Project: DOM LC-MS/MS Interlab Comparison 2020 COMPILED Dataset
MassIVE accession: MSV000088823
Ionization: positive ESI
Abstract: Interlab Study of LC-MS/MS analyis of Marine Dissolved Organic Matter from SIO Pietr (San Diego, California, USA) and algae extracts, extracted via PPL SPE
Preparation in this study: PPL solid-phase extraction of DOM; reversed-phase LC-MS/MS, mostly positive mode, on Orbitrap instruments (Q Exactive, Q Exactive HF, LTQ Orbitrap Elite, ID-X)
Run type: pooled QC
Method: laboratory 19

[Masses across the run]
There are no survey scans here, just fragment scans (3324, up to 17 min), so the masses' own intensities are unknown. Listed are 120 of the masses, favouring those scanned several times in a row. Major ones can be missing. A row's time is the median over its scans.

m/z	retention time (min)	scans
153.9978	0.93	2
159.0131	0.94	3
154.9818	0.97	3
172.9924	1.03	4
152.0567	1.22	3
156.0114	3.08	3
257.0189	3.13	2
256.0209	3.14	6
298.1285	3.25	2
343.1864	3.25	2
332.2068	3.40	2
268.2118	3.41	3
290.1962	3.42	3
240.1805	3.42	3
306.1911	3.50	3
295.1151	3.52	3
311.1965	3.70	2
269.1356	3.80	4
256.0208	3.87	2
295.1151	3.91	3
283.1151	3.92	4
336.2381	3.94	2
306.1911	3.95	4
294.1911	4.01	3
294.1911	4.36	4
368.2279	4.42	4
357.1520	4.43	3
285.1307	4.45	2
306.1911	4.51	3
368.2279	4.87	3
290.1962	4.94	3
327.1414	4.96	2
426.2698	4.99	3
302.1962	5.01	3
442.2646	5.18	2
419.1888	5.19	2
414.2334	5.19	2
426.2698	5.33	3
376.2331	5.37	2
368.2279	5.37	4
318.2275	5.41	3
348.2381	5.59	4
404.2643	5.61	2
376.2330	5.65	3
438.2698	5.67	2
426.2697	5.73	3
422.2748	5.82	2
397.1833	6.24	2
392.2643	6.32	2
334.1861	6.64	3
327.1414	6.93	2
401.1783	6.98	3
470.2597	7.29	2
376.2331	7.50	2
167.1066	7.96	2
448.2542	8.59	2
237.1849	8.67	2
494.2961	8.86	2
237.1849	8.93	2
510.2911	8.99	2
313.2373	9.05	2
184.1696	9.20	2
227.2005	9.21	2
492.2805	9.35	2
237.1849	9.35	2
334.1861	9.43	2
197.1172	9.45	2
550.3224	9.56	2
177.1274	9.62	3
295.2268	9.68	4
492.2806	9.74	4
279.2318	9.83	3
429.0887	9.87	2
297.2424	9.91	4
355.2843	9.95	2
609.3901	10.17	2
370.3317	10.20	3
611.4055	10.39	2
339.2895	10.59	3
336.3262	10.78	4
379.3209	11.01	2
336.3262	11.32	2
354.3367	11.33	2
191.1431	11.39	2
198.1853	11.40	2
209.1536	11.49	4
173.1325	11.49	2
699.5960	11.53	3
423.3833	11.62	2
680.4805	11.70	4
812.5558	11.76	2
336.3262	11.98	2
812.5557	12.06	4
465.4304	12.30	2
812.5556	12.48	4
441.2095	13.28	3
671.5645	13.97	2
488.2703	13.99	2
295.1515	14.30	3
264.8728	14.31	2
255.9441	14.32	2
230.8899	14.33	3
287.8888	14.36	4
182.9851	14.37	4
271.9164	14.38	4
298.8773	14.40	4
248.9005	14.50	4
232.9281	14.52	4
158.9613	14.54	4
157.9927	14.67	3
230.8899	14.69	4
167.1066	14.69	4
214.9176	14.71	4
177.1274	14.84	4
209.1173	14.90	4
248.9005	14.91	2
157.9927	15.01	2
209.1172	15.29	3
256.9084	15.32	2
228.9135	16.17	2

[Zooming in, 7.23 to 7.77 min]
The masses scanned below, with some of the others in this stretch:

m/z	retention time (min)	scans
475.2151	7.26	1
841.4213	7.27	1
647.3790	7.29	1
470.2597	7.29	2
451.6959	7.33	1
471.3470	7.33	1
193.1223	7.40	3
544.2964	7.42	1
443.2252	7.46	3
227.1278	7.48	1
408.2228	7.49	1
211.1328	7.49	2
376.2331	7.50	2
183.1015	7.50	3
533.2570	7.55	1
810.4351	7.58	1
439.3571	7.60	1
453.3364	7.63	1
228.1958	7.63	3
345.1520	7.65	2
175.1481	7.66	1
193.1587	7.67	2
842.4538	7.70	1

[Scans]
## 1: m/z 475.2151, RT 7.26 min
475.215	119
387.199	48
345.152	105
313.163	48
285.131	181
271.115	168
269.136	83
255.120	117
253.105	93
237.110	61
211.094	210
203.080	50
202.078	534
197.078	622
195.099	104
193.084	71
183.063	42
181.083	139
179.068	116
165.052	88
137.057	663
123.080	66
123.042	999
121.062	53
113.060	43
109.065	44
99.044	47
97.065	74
Likely formula C20H36O11 ([M+Na]+, ion C20H36NaO11+). Another ion of the same compound would help confirm this.
Annotated peaks: 475.215 = precursor; 387.199 = C17H32NaO8+ (loss of C3H4O3); 345.152 = C14H26NaO8+; 313.163 = C14H26NaO6+; 285.131 = C12H22NaO6+; 271.115 = C11H20NaO6+; 269.136 = C12H22NaO5+; 255.120 = C11H20NaO5+; 253.105 = C11H18NaO5+; 237.110 = C11H18NaO4+; 211.094 = C9H16NaO4+; 197.078 = C8H14NaO4+; 195.099 = C9H16NaO3+; 193.084 = C9H14NaO3+; 183.063 = C7H12NaO4+; 181.083 = C8H14NaO3+; 179.068 = C8H12NaO3+; 165.052 = C7H10NaO3+; 137.057 = C6H10NaO2+; 121.062 = C6H10NaO+; 113.060 = C6H9O2+; 109.065 = C7H9O+; 99.044 = C5H7O2+; 97.065 = C6H9O+

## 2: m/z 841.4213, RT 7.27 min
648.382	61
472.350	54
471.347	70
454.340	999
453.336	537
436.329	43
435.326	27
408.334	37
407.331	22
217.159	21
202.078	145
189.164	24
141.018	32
Likely formula C42H64O17 ([M+H]+, ion C42H65O17+).

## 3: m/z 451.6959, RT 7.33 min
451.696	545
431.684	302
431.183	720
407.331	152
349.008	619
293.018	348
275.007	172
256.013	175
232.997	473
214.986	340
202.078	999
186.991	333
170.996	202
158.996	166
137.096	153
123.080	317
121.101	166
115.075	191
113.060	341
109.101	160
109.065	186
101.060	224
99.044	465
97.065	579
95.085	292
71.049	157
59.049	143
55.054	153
By mass alone: 115.075 C6H11O2+, 113.060 C6H9O2+, 109.101 C8H13+, 109.065 C7H9O+, 101.060 C5H9O2+, 99.044 C5H7O2+, 97.065 C6H9O+, 95.085 C7H11+, 71.049 C4H7O+, 59.049 C3H7O+, 55.054 C4H7+.

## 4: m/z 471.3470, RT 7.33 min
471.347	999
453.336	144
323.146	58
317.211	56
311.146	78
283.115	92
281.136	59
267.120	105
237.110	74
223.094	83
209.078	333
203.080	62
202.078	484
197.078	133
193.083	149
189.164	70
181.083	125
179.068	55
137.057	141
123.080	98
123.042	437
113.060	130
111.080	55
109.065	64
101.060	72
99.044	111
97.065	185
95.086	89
The ion is C30H47O4+.

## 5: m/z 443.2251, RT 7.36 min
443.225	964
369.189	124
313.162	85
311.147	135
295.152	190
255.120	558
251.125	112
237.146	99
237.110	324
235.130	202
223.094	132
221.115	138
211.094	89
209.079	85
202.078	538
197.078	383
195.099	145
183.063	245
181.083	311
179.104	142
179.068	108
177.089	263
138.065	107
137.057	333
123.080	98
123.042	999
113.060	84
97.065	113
Likely formula C20H36O9 ([M+Na]+, ion C20H36NaO9+).
Annotated peaks: 443.225 = precursor; 369.189 = C17H30NaO7+ (loss of C3H6O2); 313.162 = C14H26NaO6+; 311.147 = C14H24NaO6+; 295.152 = C14H24NaO5+; 255.120 = C11H20NaO5+; 251.125 = C12H20NaO4+; 237.146 = C12H22NaO3+; 237.110 = C11H18NaO4+; 235.130 = C12H20NaO3+; 223.094 = C10H16NaO4+; 221.115 = C11H18NaO3+; 211.094 = C9H16NaO4+; 209.079 = C9H14NaO4+; 197.078 = C8H14NaO4+; 195.099 = C9H16NaO3+; 183.063 = C7H12NaO4+; 181.083 = C8H14NaO3+; 179.104 = C9H16NaO2+; 179.068 = C8H12NaO3+; 177.089 = C9H14NaO2+; 137.057 = C6H10NaO2+; 113.060 = C6H9O2+; 97.065 = C6H9O+

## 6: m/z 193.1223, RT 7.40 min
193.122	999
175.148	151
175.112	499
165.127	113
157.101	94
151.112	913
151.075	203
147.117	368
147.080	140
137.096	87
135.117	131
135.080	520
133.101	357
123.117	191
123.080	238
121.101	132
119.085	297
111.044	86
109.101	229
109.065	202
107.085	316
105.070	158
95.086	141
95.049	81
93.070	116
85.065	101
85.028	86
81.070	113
The ion is C12H17O2+.
Annotated peaks: 193.122 = precursor; 175.112 = C12H15O+ (loss of H2O); 165.127 = C11H17O+ (loss of CO); 157.101 = C12H13+ (loss of 2 H2O); 151.112 = C10H15O+ (loss of C2H2O); 151.075 = C9H11O2+ (loss of C3H6); 147.117 = C11H15+ (loss of CH2O2); 147.080 = C10H11O+ (loss of C2H6O); 135.117 = C10H15+ (loss of C2H2O2); 135.080 = C9H11O+ (loss of C3H6O); 133.101 = C10H13+ (loss of C2H4O2); 119.085 = C9H11+ (loss of C3H6O2); 111.044 = C6H7O2+ (loss of C6H10); 109.101 = C8H13+ (loss of C4H4O2); 109.065 = C7H9O+ (loss of C5H8O); 107.085 = C8H11+ (loss of C4H6O2); 105.070 = C8H9+ (loss of C4H8O2); 95.086 = C7H11+ (loss of C5H6O2); 95.049 = C6H7O+ (loss of C6H10O); 93.070 = C7H9+; 85.065 = C5H9O+; 85.028 = C4H5O2+; 81.070 = C6H9+

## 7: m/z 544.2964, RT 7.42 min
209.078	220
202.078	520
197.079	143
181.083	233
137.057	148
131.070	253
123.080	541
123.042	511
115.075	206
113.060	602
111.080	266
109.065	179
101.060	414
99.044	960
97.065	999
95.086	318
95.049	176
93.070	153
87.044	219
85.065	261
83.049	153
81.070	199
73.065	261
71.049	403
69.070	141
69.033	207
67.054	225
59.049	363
By mass alone: 131.070 C6H11O3+, 115.075 C6H11O2+, 113.060 C6H9O2+, 111.080 C7H11O+, 109.065 C7H9O+, 101.060 C5H9O2+, 99.044 C5H7O2+, 97.065 C6H9O+, 95.086 C7H11+, 95.049 C6H7O+, 93.070 C7H9+, 87.044 C4H7O2+, 85.065 C5H9O+, 83.049 C5H7O+, 81.070 C6H9+, 73.065 C4H9O+, 71.049 C4H7O+, 69.070 C5H9+, 69.033 C4H5O+, 67.054 C5H7+, 59.049 C3H7O+.

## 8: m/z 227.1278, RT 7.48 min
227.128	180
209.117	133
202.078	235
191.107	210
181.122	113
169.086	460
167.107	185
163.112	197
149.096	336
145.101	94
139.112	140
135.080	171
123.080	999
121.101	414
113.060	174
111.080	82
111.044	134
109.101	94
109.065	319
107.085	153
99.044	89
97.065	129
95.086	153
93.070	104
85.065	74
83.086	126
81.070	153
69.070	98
Likely formula C12H18O4 ([M+H]+, ion C12H19O4+).
Annotated peaks: 227.128 = precursor; 209.117 = C12H17O3+ (loss of H2O); 191.107 = C12H15O2+ (loss of 2 H2O); 181.122 = C11H17O2+ (loss of CH2O2); 169.086 = C9H13O3+ (loss of C3H6O); 167.107 = C10H15O2+ (loss of C2H4O2); 163.112 = C11H15O+ (loss of CH2O2 + H2O); 149.096 = C10H13O+ (loss of C2H6O3); 145.101 = C11H13+; 139.112 = C9H15O+ (loss of C3H4O3); 135.080 = C9H11O+ (loss of C3H8O3); 113.060 = C6H9O2+; 111.080 = C7H11O+; 111.044 = C6H7O2+; 109.101 = C8H13+; 109.065 = C7H9O+; 107.085 = C8H11+; 99.044 = C5H7O2+; 97.065 = C6H9O+; 95.086 = C7H11+; 93.070 = C7H9+; 85.065 = C5H9O+; 83.086 = C6H11+; 81.070 = C6H9+; 69.070 = C5H9+

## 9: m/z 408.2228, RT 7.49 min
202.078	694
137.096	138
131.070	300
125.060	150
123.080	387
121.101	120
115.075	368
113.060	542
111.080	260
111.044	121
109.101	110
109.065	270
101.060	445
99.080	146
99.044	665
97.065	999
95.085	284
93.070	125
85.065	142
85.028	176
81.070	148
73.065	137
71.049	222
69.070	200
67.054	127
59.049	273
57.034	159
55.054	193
Likely formula C18H30O9 ([M+NH4]+, ion C18H34NO9+).
Annotated peaks: 131.070 = C6H11O3+; 125.060 = C7H9O2+; 115.075 = C6H11O2+; 113.060 = C6H9O2+; 111.080 = C7H11O+; 111.044 = C6H7O2+; 109.101 = C8H13+; 109.065 = C7H9O+; 101.060 = C5H9O2+; 99.080 = C6H11O+; 99.044 = C5H7O2+; 97.065 = C6H9O+; 95.085 = C7H11+; 93.070 = C7H9+; 85.065 = C5H9O+; 85.028 = C4H5O2+; 81.070 = C6H9+; 73.065 = C4H9O+; 71.049 = C4H7O+; 69.070 = C5H9+; 67.054 = C5H7+; 59.049 = C3H7O+; 57.034 = C3H5O+; 55.054 = C4H7+

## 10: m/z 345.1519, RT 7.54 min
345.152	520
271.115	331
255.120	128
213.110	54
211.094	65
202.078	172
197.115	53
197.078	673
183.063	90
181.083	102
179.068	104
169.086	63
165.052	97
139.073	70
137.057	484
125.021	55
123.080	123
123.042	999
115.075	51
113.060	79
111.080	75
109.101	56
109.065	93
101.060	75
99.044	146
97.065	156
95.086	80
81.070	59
Likely formula C14H26O8 ([M+Na]+, ion C14H26NaO8+).
Annotated peaks: 345.152 = precursor; 271.115 = C11H20NaO6+ (loss of C3H6O2); 255.120 = C11H20NaO5+ (loss of C3H6O3); 213.110 = C9H18NaO4+; 211.094 = C9H16NaO4+; 197.115 = C9H18NaO3+; 197.078 = C8H14NaO4+; 183.063 = C7H12NaO4+; 181.083 = C8H14NaO3+; 179.068 = C8H12NaO3+; 169.086 = C9H13O3+; 165.052 = C7H10NaO3+; 139.073 = C6H12NaO2+; 137.057 = C6H10NaO2+; 125.021 = C4H6NaO3+; 115.075 = C6H11O2+; 113.060 = C6H9O2+; 111.080 = C7H11O+; 109.101 = C8H13+; 109.065 = C7H9O+; 101.060 = C5H9O2+; 99.044 = C5H7O2+; 97.065 = C6H9O+; 95.086 = C7H11+; 81.070 = C6H9+

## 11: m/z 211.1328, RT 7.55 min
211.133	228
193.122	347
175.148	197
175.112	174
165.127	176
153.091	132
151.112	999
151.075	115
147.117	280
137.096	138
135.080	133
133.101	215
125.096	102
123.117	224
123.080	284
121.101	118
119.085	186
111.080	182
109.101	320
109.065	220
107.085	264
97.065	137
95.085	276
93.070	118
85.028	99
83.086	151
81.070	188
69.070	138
Likely formula C12H18O3 ([M+H]+, ion C12H19O3+).
Annotated peaks: 211.133 = precursor; 193.122 = C12H17O2+ (loss of H2O); 175.112 = C12H15O+ (loss of 2 H2O); 165.127 = C11H17O+ (loss of CH2O2); 153.091 = C9H13O2+ (loss of C3H6O); 151.112 = C10H15O+ (loss of C2H4O2); 151.075 = C9H11O2+ (loss of C3H8O); 147.117 = C11H15+ (loss of CH2O2 + H2O); 135.080 = C9H11O+ (loss of C3H8O2); 133.101 = C10H13+ (loss of C2H6O3); 119.085 = C9H11+ (loss of C3H8O3); 111.080 = C7H11O+; 109.101 = C8H13+; 109.065 = C7H9O+; 107.085 = C8H11+; 97.065 = C6H9O+; 95.085 = C7H11+; 93.070 = C7H9+; 85.028 = C4H5O2+; 83.086 = C6H11+; 81.070 = C6H9+; 69.070 = C5H9+

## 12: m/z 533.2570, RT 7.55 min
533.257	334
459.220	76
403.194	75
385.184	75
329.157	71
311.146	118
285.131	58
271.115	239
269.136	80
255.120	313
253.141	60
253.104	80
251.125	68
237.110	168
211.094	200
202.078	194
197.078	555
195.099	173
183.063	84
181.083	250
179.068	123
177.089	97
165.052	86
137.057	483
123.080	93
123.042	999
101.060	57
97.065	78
By mass alone: 101.060 C5H9O2+, 97.065 C6H9O+. Candidate ion formulas, none certain: C23H42NaO12+ 0.47.

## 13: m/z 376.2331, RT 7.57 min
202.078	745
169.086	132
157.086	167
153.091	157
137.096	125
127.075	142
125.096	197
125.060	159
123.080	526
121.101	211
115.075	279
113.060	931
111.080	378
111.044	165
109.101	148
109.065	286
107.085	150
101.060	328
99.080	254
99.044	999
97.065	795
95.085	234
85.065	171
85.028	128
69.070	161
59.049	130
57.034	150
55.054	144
Likely formula C18H30O7 ([M+NH4]+, ion C18H34NO7+).
Annotated peaks: 169.086 = C9H13O3+; 157.086 = C8H13O3+; 153.091 = C9H13O2+; 127.075 = C7H11O2+; 125.060 = C7H9O2+; 115.075 = C6H11O2+; 113.060 = C6H9O2+; 111.080 = C7H11O+; 111.044 = C6H7O2+; 109.101 = C8H13+; 109.065 = C7H9O+; 107.085 = C8H11+; 101.060 = C5H9O2+; 99.080 = C6H11O+; 99.044 = C5H7O2+; 97.065 = C6H9O+; 95.085 = C7H11+; 85.065 = C5H9O+; 85.028 = C4H5O2+; 69.070 = C5H9+; 59.049 = C3H7O+; 57.034 = C3H5O+; 55.054 = C4H7+

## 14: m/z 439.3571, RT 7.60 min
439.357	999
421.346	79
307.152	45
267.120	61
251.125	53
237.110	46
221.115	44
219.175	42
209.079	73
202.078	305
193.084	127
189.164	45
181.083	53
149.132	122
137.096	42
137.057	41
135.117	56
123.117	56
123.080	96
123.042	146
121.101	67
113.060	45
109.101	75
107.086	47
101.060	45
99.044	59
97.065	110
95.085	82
Best ion formula, uncertain: C30H47O2+.
Annotated peaks: 439.357 = precursor; 421.346 = C30H45O+ (loss of H2O); 219.175 = C15H23O+; 189.164 = C14H21+; 149.132 = C11H17+; 135.117 = C10H15+; 113.060 = C6H9O2+; 109.101 = C8H13+; 107.086 = C8H11+; 101.060 = C5H9O2+; 99.044 = C5H7O2+; 97.065 = C6H9O+; 95.085 = C7H11+

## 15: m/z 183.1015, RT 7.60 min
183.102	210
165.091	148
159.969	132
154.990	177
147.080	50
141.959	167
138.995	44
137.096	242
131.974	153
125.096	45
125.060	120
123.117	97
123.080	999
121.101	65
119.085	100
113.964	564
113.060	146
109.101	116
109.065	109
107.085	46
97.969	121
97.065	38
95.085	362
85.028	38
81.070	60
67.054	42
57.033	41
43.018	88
Likely formula C10H14O3 ([M+H]+, ion C10H15O3+).
Annotated peaks: 183.102 = precursor; 165.091 = C10H13O2+ (loss of H2O); 147.080 = C10H11O+ (loss of 2 H2O); 125.060 = C7H9O2+ (loss of C3H6O); 119.085 = C9H11+ (loss of CH2O2 + H2O); 113.060 = C6H9O2+ (loss of C4H6O); 109.101 = C8H13+ (loss of C2H2O3); 109.065 = C7H9O+ (loss of C3H6O2); 107.085 = C8H11+ (loss of C2H4O3); 95.085 = C7H11+ (loss of C3H4O3); 81.070 = C6H9+; 67.054 = C5H7+; 57.033 = C3H5O+; 43.018 = C2H3O+

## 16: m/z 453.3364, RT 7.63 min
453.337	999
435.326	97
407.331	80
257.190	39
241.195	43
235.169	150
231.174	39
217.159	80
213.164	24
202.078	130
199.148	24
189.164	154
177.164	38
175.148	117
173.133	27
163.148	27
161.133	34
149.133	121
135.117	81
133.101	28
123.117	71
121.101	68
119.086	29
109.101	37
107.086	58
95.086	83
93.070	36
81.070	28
The ion is C30H45O3+. Likely class: Prenol lipids.
Annotated peaks: 453.337 = precursor; 435.326 = C30H43O2+ (loss of H2O); 407.331 = C29H43O+ (loss of CH2O2); 257.190 = C18H25O+; 241.195 = C18H25+; 235.169 = C15H23O2+; 231.174 = C16H23O+; 217.159 = C15H21O+; 213.164 = C16H21+; 199.148 = C15H19+; 189.164 = C14H21+; 177.164 = C13H21+; 175.148 = C13H19+; 173.133 = C13H17+; 163.148 = C12H19+; 161.133 = C12H17+; 149.133 = C11H17+; 135.117 = C10H15+; 133.101 = C10H13+; 119.086 = C9H11+; 109.101 = C8H13+; 107.086 = C8H11+; 95.086 = C7H11+; 93.070 = C7H9+; 81.070 = C6H9+

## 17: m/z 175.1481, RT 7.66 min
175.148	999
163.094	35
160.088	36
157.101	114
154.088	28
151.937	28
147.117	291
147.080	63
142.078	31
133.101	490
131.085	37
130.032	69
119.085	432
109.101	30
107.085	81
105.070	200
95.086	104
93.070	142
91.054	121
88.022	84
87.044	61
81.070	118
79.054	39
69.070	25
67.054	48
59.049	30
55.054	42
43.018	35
The ion is C13H19+.
Annotated peaks: 175.148 = precursor; 147.117 = C11H15+ (loss of C2H4); 133.101 = C10H13+ (loss of C3H6); 131.085 = C10H11+ (loss of C3H8); 119.085 = C9H11+ (loss of C4H8); 109.101 = C8H13+ (loss of C5H6); 107.085 = C8H11+ (loss of C5H8); 105.070 = C8H9+ (loss of C5H10); 95.086 = C7H11+ (loss of C6H8); 93.070 = C7H9+ (loss of C6H10); 91.054 = C7H7+ (loss of C6H12); 81.070 = C6H9+ (loss of C7H10); 79.054 = C6H7+ (loss of C7H12); 69.070 = C5H9+; 67.054 = C5H7+; 55.054 = C4H7+
Ranked candidates for C13H20O [M+H-H2O]+: 2,5,5-trimethyl-1,3,6,7-tetrahydronaphthalen-2-ol, CC1(O)CC=C2C(=CCCC2(C)C)C1 0.12; CC1=CC2=CC(O)CC(C)(C)C2CC1 (in silico) 0.03; not listed 0.85

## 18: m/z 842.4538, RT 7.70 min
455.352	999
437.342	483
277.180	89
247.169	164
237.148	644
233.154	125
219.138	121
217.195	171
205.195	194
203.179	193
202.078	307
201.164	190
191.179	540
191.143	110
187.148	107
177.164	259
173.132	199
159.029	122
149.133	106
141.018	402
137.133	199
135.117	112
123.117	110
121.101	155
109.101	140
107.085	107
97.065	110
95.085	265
Likely Oleanane -2H, +2O, 1COOH, O-HexA-HexA, CC1(C(=O)O)CCC2(C)CCC3(C)C(=CCC4C5(C)CCC(OC6OC(C(=O)O)C(O)C(O)C6OC6OC(C(=O)O)C(O)C(O)C6O)C(C)(CO)C5CCC43C)C2C1 or a close isomer (C42H64O16, [M+NH4]+).
Annotated peaks: 455.352 = C30H47O3+; 437.342 = C30H45O2+; 277.180 = C17H25O3+; 247.169 = C16H23O2+; 237.148 = C14H21O3+; 233.154 = C15H21O2+; 219.138 = C14H19O2+; 217.195 = C16H25+; 205.195 = C15H25+; 203.179 = C15H23+; 201.164 = C15H21+; 191.179 = C14H23+; 191.143 = C13H19O+; 187.148 = C14H19+; 177.164 = C13H21+; 173.132 = C13H17+; 159.029 = C6H7O5+; 149.133 = C11H17+; 141.018 = C6H5O4+; 137.133 = C10H17+; 135.117 = C10H15+; 109.101 = C8H13+; 107.085 = C8H11+; 97.065 = C6H9O+; 95.085 = C7H11+

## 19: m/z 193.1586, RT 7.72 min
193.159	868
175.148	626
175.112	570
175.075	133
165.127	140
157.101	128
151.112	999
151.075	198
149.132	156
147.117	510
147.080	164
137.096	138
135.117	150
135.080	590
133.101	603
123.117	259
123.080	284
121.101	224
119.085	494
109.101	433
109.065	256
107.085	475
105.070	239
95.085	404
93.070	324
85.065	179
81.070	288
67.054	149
The ion is C13H21O+. May be an in-source fragment.
Annotated peaks: 193.159 = precursor; 175.148 = C13H19+ (loss of H2O); 165.127 = C11H17O+ (loss of C2H4); 151.112 = C10H15O+ (loss of C3H6); 149.132 = C11H17+ (loss of C2H4O); 147.117 = C11H15+ (loss of C2H6O); 135.117 = C10H15+ (loss of C3H6O); 135.080 = C9H11O+ (loss of C4H10); 133.101 = C10H13+ (loss of C3H8O); 119.085 = C9H11+ (loss of C4H10O); 109.101 = C8H13+ (loss of C5H8O); 109.065 = C7H9O+ (loss of C6H12); 107.085 = C8H11+ (loss of C5H10O); 105.070 = C8H9+ (loss of C5H12O); 95.085 = C7H11+ (loss of C6H10O); 93.070 = C7H9+; 85.065 = C5H9O+; 81.070 = C6H9+; 67.054 = C5H7+

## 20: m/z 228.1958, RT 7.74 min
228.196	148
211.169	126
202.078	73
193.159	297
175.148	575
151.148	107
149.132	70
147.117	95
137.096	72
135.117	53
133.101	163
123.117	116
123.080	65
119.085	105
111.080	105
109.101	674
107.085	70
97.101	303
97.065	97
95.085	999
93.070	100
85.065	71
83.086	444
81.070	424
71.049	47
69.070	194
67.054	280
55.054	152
The ion is C13H26NO2+. Likely class: Fatty Acyls.
Annotated peaks: 228.196 = precursor; 211.169 = C13H23O2+ (loss of NH3); 193.159 = C13H21O+ (loss of H2O + NH3); 175.148 = C13H19+ (loss of 2 H2O + NH3); 151.148 = C11H19+ (loss of C2H7NO2); 149.132 = C11H17+; 147.117 = C11H15+; 135.117 = C10H15+; 133.101 = C10H13+; 119.085 = C9H11+; 111.080 = C7H11O+; 109.101 = C8H13+; 107.085 = C8H11+; 97.101 = C7H13+; 97.065 = C6H9O+; 95.085 = C7H11+; 93.070 = C7H9+; 85.065 = C5H9O+; 83.086 = C6H11+; 81.070 = C6H9+; 71.049 = C4H7O+; 69.070 = C5H9+; 67.054 = C5H7+; 55.054 = C4H7+

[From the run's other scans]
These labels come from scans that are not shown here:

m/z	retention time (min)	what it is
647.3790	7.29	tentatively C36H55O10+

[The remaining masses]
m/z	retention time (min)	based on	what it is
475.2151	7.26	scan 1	probably C20H36O11 [M+Na]+
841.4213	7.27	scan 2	probably C42H64O17 [M+H]+
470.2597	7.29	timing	probably [M+NH4]+ of the molecule that gives 475.2151 (C20H36O11)
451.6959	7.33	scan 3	unknown
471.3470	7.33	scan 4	probably C30H47O4+
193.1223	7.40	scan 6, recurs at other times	C12H17O2+ (perhaps background, or a peak's tail)
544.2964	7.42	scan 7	unknown
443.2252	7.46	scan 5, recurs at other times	probably C20H36O9 [M+Na]+ (perhaps background, or a peak's tail)
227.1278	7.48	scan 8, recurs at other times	probably C12H18O4 [M+H]+ (perhaps background, or a peak's tail)
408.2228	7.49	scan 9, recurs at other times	probably C18H30O9 [M+NH4]+ (perhaps background, or a peak's tail)
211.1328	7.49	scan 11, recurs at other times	probably C12H18O3 [M+H]+ (perhaps background, or a peak's tail)
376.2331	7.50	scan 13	probably C18H30O7 [M+NH4]+
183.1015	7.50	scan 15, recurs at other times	probably C10H14O3 [M+H]+ (perhaps background, or a peak's tail)
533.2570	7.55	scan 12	unknown
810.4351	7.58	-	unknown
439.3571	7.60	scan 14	tentatively C30H47O2+
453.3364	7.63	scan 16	C30H45O3+
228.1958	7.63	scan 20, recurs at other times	C13H26NO2+ (perhaps background, or a peak's tail)
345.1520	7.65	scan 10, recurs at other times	probably C14H26O8 [M+Na]+ (perhaps background, or a peak's tail)
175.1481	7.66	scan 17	C13H19+
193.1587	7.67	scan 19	C13H21O+
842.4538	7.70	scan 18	likely Oleanane -2H, +2O, 1COOH, O-HexA-HexA or an isomer, C42H64O16 [M+NH4]+

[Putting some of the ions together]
- At 7.26 min, 2 masses probably come from one molecule, C20H36O11: 475.2151 [M+Na]+ and 470.2597 [M+NH4]+.